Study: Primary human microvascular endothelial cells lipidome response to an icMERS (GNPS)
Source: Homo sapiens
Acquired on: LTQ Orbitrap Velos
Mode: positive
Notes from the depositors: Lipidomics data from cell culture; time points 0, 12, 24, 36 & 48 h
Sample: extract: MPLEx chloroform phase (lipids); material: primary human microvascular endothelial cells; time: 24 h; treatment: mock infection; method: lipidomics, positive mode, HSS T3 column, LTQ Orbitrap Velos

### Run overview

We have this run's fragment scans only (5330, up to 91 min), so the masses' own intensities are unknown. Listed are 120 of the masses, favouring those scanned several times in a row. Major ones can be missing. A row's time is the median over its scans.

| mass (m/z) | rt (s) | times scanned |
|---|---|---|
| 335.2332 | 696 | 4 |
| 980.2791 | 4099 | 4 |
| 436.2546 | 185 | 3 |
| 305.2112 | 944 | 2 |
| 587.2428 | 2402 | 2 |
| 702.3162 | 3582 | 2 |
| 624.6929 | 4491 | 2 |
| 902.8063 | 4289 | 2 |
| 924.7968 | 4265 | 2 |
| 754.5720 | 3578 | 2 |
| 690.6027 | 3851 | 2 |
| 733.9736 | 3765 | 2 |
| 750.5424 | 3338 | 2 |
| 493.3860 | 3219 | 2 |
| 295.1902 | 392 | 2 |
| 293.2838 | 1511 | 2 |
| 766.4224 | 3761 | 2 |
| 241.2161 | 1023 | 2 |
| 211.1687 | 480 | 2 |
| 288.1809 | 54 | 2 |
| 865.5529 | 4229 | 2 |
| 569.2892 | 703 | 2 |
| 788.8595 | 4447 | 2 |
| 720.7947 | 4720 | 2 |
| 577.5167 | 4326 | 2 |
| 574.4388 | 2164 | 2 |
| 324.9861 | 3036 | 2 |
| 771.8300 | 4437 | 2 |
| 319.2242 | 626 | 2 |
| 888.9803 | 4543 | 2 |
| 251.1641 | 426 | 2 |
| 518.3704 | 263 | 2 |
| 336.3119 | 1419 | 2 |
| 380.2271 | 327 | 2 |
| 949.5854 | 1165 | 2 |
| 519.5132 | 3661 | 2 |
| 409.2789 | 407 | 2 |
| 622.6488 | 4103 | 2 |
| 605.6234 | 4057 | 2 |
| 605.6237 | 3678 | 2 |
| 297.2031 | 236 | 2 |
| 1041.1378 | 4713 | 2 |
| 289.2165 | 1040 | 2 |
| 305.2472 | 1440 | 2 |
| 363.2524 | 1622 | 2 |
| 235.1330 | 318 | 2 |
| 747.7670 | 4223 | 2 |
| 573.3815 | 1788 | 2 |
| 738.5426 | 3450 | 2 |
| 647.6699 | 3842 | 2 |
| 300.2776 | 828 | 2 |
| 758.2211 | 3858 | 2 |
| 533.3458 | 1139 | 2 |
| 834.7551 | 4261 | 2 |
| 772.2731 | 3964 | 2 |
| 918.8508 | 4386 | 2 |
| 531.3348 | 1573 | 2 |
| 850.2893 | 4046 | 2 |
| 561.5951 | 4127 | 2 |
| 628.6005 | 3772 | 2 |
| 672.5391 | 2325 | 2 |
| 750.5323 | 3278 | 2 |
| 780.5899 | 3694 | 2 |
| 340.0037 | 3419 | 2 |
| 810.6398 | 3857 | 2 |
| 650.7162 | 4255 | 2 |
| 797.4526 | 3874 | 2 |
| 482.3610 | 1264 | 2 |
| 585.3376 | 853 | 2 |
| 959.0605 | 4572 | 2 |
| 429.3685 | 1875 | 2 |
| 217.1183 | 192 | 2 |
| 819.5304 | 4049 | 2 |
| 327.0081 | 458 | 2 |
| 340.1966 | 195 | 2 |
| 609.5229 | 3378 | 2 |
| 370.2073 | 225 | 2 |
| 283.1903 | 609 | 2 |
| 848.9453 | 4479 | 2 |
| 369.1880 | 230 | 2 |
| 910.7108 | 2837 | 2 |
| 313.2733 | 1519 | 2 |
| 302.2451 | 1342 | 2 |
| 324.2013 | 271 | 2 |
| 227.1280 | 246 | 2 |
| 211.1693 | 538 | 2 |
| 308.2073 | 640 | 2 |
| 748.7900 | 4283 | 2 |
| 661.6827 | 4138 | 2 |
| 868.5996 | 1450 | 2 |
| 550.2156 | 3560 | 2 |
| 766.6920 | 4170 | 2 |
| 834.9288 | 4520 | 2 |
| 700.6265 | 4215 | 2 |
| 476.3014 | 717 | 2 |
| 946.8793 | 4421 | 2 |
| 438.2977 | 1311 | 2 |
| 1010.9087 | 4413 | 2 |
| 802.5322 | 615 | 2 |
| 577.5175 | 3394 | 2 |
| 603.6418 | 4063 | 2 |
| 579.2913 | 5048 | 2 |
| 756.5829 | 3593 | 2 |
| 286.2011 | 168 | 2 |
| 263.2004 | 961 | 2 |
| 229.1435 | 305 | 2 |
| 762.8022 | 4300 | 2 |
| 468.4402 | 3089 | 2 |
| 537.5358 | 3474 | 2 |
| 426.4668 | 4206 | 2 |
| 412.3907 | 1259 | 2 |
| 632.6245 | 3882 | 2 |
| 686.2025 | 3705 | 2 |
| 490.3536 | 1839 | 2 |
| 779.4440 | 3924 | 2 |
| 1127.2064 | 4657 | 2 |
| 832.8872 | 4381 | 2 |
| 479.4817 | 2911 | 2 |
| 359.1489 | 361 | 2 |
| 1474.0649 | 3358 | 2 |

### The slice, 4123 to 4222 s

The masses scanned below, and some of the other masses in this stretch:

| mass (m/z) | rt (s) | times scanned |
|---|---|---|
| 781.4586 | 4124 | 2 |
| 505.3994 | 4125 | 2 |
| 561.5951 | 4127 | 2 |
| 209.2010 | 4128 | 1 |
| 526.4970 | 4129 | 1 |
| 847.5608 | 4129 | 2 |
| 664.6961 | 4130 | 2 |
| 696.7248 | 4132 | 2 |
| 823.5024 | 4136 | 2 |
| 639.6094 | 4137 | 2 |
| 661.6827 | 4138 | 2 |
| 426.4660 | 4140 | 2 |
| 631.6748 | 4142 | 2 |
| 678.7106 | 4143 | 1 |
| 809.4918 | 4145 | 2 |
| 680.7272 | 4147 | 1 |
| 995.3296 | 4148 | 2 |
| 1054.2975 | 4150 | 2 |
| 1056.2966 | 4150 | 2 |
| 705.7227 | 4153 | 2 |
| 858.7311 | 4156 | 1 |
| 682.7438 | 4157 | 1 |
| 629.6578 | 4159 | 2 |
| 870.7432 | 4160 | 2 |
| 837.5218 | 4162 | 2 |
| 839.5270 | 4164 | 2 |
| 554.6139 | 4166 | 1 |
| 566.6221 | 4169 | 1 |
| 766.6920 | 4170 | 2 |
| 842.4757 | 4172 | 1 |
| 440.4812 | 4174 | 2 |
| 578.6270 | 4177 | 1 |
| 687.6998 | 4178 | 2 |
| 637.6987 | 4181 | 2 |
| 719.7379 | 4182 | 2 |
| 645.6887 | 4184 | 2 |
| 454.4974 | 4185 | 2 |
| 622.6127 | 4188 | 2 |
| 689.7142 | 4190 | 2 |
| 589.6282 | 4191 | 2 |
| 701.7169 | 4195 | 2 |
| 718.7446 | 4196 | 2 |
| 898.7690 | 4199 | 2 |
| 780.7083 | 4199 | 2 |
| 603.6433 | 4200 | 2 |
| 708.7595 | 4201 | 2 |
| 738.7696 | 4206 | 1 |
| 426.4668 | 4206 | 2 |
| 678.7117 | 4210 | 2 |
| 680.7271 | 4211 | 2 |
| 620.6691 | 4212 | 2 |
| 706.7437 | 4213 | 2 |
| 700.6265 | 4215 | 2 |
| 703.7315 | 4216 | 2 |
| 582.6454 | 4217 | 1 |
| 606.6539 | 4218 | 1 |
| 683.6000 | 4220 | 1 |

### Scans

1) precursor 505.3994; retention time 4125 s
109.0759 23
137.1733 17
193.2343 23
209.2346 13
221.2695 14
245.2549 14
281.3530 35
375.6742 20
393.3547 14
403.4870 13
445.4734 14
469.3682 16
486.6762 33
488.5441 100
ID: Tentative composition C30H53N2O4+. This scan alone may not settle the call.

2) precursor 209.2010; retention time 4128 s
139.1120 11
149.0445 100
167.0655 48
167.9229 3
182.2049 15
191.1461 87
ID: Formula: undetermined. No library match.

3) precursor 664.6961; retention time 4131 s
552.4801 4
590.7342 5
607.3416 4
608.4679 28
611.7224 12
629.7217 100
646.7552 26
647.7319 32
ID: The ion is C44H90NO2+. This scan alone may not settle the call. Some main peaks are unassigned, so the spectrum may be mixed.

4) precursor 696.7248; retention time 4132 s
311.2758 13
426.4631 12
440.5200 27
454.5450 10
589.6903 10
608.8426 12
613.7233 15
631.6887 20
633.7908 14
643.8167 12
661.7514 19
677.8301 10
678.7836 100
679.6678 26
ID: Likely inorganic or metal-containing ion.

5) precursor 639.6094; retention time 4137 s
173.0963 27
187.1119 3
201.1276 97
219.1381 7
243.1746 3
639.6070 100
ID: Tentative formulas, best first: C44H79O2+ 0.56. If right, neutral C44H78O2, [M+H]+. Assuming C44H79O2+: fragment formulas: 219.1381 C14H19O2+, 201.1276 C14H17O+, 173.0963 C12H13O+. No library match.

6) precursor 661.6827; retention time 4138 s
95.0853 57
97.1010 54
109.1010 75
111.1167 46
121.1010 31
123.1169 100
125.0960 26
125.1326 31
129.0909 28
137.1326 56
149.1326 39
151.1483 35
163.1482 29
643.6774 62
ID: Tentative composition C45H89O2+. Another ion of the same compound would help confirm this.
Peaks:
m/z 643.6774 C45H87O+ (loss of H2O)
m/z 163.1482 C12H19+
m/z 151.1483 C11H19+
m/z 149.1326 C11H17+
m/z 137.1326 C10H17+
m/z 129.0909 C7H13O2+
m/z 125.1326 C9H17+
m/z 125.0960 C8H13O+
m/z 123.1169 C9H15+
m/z 121.1010 C9H13+
m/z 111.1167 C8H15+
m/z 109.1010 C8H13+
m/z 97.1010 C7H13+
m/z 95.0853 C7H11+

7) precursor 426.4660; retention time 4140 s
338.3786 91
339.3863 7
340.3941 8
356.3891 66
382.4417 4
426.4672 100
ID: The ion is C28H60NO+. Class: Organonitrogen compounds.
Peaks:
m/z 426.4672 C28H60NO+ precursor
m/z 356.3891 C23H50NO+ (loss of C5H10)
m/z 340.3941 C23H50N+ (loss of C5H10O)
m/z 338.3786 C23H48N+ (loss of C5H12O)

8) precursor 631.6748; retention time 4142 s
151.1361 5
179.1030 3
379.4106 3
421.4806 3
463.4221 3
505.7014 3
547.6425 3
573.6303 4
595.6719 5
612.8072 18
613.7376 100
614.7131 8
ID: Likely inorganic or metal-containing ion.

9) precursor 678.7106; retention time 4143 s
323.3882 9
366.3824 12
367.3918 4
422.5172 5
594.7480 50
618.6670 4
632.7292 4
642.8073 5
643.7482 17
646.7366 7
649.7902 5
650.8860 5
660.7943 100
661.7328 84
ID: Likely inorganic or metal-containing ion.

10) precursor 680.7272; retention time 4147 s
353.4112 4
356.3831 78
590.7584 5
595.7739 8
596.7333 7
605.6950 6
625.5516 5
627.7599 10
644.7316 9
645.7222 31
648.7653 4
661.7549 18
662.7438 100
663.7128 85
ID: Likely inorganic or metal-containing ion.

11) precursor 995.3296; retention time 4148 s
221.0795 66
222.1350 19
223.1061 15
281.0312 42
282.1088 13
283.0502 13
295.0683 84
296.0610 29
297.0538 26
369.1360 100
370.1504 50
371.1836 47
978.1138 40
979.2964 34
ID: Likely siloxane background ion. This scan alone may not settle the call.

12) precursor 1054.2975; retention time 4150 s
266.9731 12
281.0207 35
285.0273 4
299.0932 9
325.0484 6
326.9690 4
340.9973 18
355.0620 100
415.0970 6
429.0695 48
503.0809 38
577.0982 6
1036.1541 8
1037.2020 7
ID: Likely siloxane background ion. This scan alone may not settle the call.

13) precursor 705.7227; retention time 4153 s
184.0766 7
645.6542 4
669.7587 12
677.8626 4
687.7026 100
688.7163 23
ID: Tentative composition C46H93N2O2+.

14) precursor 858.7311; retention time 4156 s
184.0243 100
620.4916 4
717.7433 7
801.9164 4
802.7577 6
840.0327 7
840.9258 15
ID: The ion is C50H101NO7P+. This scan alone may not settle the call.

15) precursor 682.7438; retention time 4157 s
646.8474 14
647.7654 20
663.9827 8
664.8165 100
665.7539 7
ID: Likely inorganic or metal-containing ion.

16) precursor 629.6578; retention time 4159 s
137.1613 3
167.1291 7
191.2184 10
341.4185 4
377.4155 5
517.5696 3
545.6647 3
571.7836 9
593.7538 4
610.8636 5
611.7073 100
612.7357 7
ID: Tentative composition C44H85O+. This scan alone may not settle the call. Some main peaks are unassigned, so the spectrum may be mixed.

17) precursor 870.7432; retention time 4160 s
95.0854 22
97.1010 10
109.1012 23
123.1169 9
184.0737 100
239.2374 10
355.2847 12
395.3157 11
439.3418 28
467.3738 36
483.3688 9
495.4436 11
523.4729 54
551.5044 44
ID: By mass alone: 123.1169 C9H15+, 109.1012 C8H13+, 97.1010 C7H13+, 95.0854 C7H11+. Formula: undetermined. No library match.

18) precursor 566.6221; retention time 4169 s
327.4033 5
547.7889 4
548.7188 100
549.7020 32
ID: Likely inorganic or metal-containing ion.

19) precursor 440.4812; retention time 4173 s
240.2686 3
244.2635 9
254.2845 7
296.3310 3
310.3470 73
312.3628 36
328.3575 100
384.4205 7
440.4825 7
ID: The ion is C29H62NO+.
Peaks:
m/z 440.4825 C29H62NO+ precursor
m/z 384.4205 C25H54NO+ (loss of C4H8)
m/z 328.3575 C21H46NO+
m/z 312.3628 C21H46N+
m/z 310.3470 C21H44N+
m/z 254.2845 C17H36N+
m/z 244.2635 C15H34NO+

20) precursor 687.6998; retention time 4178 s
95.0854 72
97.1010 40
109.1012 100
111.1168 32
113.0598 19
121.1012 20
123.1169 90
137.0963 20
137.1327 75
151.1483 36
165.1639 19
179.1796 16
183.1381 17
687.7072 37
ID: Best formula C47H90O2 as [M+H]+; not identified further.
Peaks:
m/z 687.7072 C47H91O2+ precursor
m/z 183.1381 C11H19O2+
m/z 179.1796 C13H23+
m/z 165.1639 C12H21+
m/z 151.1483 C11H19+
m/z 137.1327 C10H17+
m/z 137.0963 C9H13O+
m/z 123.1169 C9H15+
m/z 121.1012 C9H13+
m/z 113.0598 C6H9O2+
m/z 111.1168 C8H15+
m/z 109.1012 C8H13+
m/z 97.1010 C7H13+
m/z 95.0854 C7H11+

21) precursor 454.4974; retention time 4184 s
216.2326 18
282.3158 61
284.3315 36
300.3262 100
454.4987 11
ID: Likely formula C30H64NO ([M]+, ion C30H64NO+).
Peaks:
m/z 454.4987 C30H64NO+ precursor
m/z 300.3262 C19H42NO+
m/z 284.3315 C19H42N+
m/z 282.3158 C19H40N+
m/z 216.2326 C13H30NO+

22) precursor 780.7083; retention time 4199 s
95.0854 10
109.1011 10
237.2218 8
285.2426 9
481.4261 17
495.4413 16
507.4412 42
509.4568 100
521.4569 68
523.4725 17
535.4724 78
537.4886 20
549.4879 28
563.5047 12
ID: triacylglycerol; TG 45:1; C48H90O6; [M+NH4]+.
Peaks:
m/z 563.5047 C36H67O4+
m/z 549.4879 C35H65O4+
m/z 537.4886 C34H65O4+
m/z 535.4724 C34H63O4+
m/z 523.4725 C33H63O4+
m/z 521.4569 C33H61O4+
m/z 509.4568 C32H61O4+
m/z 507.4412 C32H59O4+
m/z 495.4413 C31H59O4+
m/z 481.4261 C30H57O4+
m/z 285.2426 C17H33O3+
m/z 237.2218 C16H29O+
m/z 109.1011 C8H13+
m/z 95.0854 C7H11+

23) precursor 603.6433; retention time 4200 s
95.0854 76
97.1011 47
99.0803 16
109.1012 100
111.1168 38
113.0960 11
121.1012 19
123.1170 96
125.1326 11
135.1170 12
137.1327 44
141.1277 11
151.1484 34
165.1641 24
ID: Tentative composition C42H83O+.
Peaks:
m/z 165.1641 C12H21+
m/z 151.1484 C11H19+
m/z 141.1277 C9H17O+
m/z 137.1327 C10H17+
m/z 135.1170 C10H15+
m/z 125.1326 C9H17+
m/z 123.1170 C9H15+
m/z 121.1012 C9H13+
m/z 113.0960 C7H13O+
m/z 111.1168 C8H15+
m/z 109.1012 C8H13+
m/z 99.0803 C6H11O+
m/z 97.1011 C7H13+
m/z 95.0854 C7H11+

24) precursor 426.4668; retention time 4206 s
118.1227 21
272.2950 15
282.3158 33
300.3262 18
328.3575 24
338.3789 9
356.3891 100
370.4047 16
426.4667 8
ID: The ion is C28H60NO+.
Peaks:
m/z 426.4667 C28H60NO+ precursor
m/z 370.4047 C24H52NO+ (loss of C4H8)
m/z 356.3891 C23H50NO+ (loss of C5H10)
m/z 338.3789 C23H48N+ (loss of C5H12O)
m/z 328.3575 C21H46NO+ (loss of C7H14)
m/z 300.3262 C19H42NO+
m/z 282.3158 C19H40N+
m/z 272.2950 C17H38NO+
m/z 118.1227 C6H16NO+

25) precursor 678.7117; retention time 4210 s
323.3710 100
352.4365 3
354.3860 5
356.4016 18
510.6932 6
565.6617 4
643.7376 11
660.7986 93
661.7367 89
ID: Likely inorganic or metal-containing ion.

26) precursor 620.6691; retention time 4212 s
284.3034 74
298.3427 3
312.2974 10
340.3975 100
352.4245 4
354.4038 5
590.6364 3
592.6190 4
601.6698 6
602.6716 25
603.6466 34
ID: Tentative composition C42H86NO+. This scan alone may not settle the call.

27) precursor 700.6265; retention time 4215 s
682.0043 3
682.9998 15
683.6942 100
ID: Tentative composition C42H86NO4S+. This scan alone may not settle the call. Some main peaks are unassigned, so the spectrum may be mixed.

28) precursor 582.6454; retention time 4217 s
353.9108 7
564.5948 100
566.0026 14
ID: Likely inorganic or metal-containing ion.

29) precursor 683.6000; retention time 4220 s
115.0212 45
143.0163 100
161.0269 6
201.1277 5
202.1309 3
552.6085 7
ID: Likely formula C42H82O4S ([M+H]+, ion C42H83O4S+).
Structure candidates for C42H82O4S [M+H]+, most likely first:
octadecyl 3-(3-octadecoxy-3-oxopropyl)sulfanylpropanoate, CCCCCCCCCCCCCCCCCCOC(=O)CCSCCC(=O)OCCCCCCCCCCCCCCCCCC, p=0.45
CC(C)CCCCCCCCCCCCCCCOC(=O)CCSCCC(=O)OCCCCCCCCCCCCCCCC(C)C, p=0.04
other, p=0.51
Peaks:
m/z 201.1277 C14H17O+
m/z 161.0269 C6H9O3S+
m/z 143.0163 C6H7O2S+
m/z 115.0212 C5H7OS+

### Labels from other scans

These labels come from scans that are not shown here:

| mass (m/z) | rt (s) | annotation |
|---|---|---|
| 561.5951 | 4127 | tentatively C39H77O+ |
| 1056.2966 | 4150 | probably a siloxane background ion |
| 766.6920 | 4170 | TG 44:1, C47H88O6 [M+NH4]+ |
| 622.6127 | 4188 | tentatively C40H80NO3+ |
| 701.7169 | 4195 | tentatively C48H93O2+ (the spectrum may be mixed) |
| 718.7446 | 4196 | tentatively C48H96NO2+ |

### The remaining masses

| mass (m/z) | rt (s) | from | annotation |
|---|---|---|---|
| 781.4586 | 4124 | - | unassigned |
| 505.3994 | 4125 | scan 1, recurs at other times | tentatively C30H53N2O4+ (perhaps background, or a peak's tail) |
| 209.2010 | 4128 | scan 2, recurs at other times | unassigned (perhaps background, or a peak's tail) |
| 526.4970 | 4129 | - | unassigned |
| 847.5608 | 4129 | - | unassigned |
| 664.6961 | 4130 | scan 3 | probably C44H90NO2+ (the spectrum may be mixed) |
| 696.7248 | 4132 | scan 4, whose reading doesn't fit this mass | unassigned |
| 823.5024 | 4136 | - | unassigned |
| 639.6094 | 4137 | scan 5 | unassigned |
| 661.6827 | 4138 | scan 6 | tentatively C45H89O2+ |
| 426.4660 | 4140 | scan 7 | C28H60NO+ |
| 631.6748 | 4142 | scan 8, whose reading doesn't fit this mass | unassigned |
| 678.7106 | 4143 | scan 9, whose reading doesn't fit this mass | unassigned |
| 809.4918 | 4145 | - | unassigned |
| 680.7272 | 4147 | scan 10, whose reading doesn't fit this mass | unassigned |
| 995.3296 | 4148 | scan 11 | probably a siloxane background ion |
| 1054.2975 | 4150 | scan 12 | probably a siloxane background ion |
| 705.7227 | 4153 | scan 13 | tentatively C46H93N2O2+ |
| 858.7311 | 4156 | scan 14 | probably C50H101NO7P+ |
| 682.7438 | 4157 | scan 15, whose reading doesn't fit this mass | unassigned |
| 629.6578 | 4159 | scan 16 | tentatively C44H85O+ (the spectrum may be mixed) |
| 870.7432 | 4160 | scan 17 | unassigned |
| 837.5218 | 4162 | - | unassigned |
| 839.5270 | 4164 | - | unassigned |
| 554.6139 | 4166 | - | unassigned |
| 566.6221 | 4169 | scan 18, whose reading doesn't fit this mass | unassigned |
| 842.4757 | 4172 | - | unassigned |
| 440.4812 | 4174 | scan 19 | C29H62NO+ |
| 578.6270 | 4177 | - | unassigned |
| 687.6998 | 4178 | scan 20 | probably C47H90O2 [M+H]+ |
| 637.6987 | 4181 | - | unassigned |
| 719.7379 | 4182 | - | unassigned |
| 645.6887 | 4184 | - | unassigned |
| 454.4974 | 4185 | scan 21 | probably C30H64NO [M]+ |
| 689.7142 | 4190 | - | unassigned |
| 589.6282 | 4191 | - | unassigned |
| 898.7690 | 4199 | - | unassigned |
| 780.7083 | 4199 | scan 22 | TG 45:1, C48H90O6 [M+NH4]+ |
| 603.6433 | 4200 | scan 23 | tentatively C42H83O+ |
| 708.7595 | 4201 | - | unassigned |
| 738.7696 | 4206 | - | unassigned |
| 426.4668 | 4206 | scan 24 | C28H60NO+ |
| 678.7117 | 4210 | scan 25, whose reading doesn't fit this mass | unassigned |
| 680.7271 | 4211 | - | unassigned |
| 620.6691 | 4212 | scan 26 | tentatively C42H86NO+ |
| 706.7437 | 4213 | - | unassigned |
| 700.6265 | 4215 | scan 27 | tentatively C42H86NO4S+ (the spectrum may be mixed) |
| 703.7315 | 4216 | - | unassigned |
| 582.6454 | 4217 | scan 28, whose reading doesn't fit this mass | unassigned |
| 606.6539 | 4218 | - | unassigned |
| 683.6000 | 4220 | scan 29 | probably C42H82O4S [M+H]+ |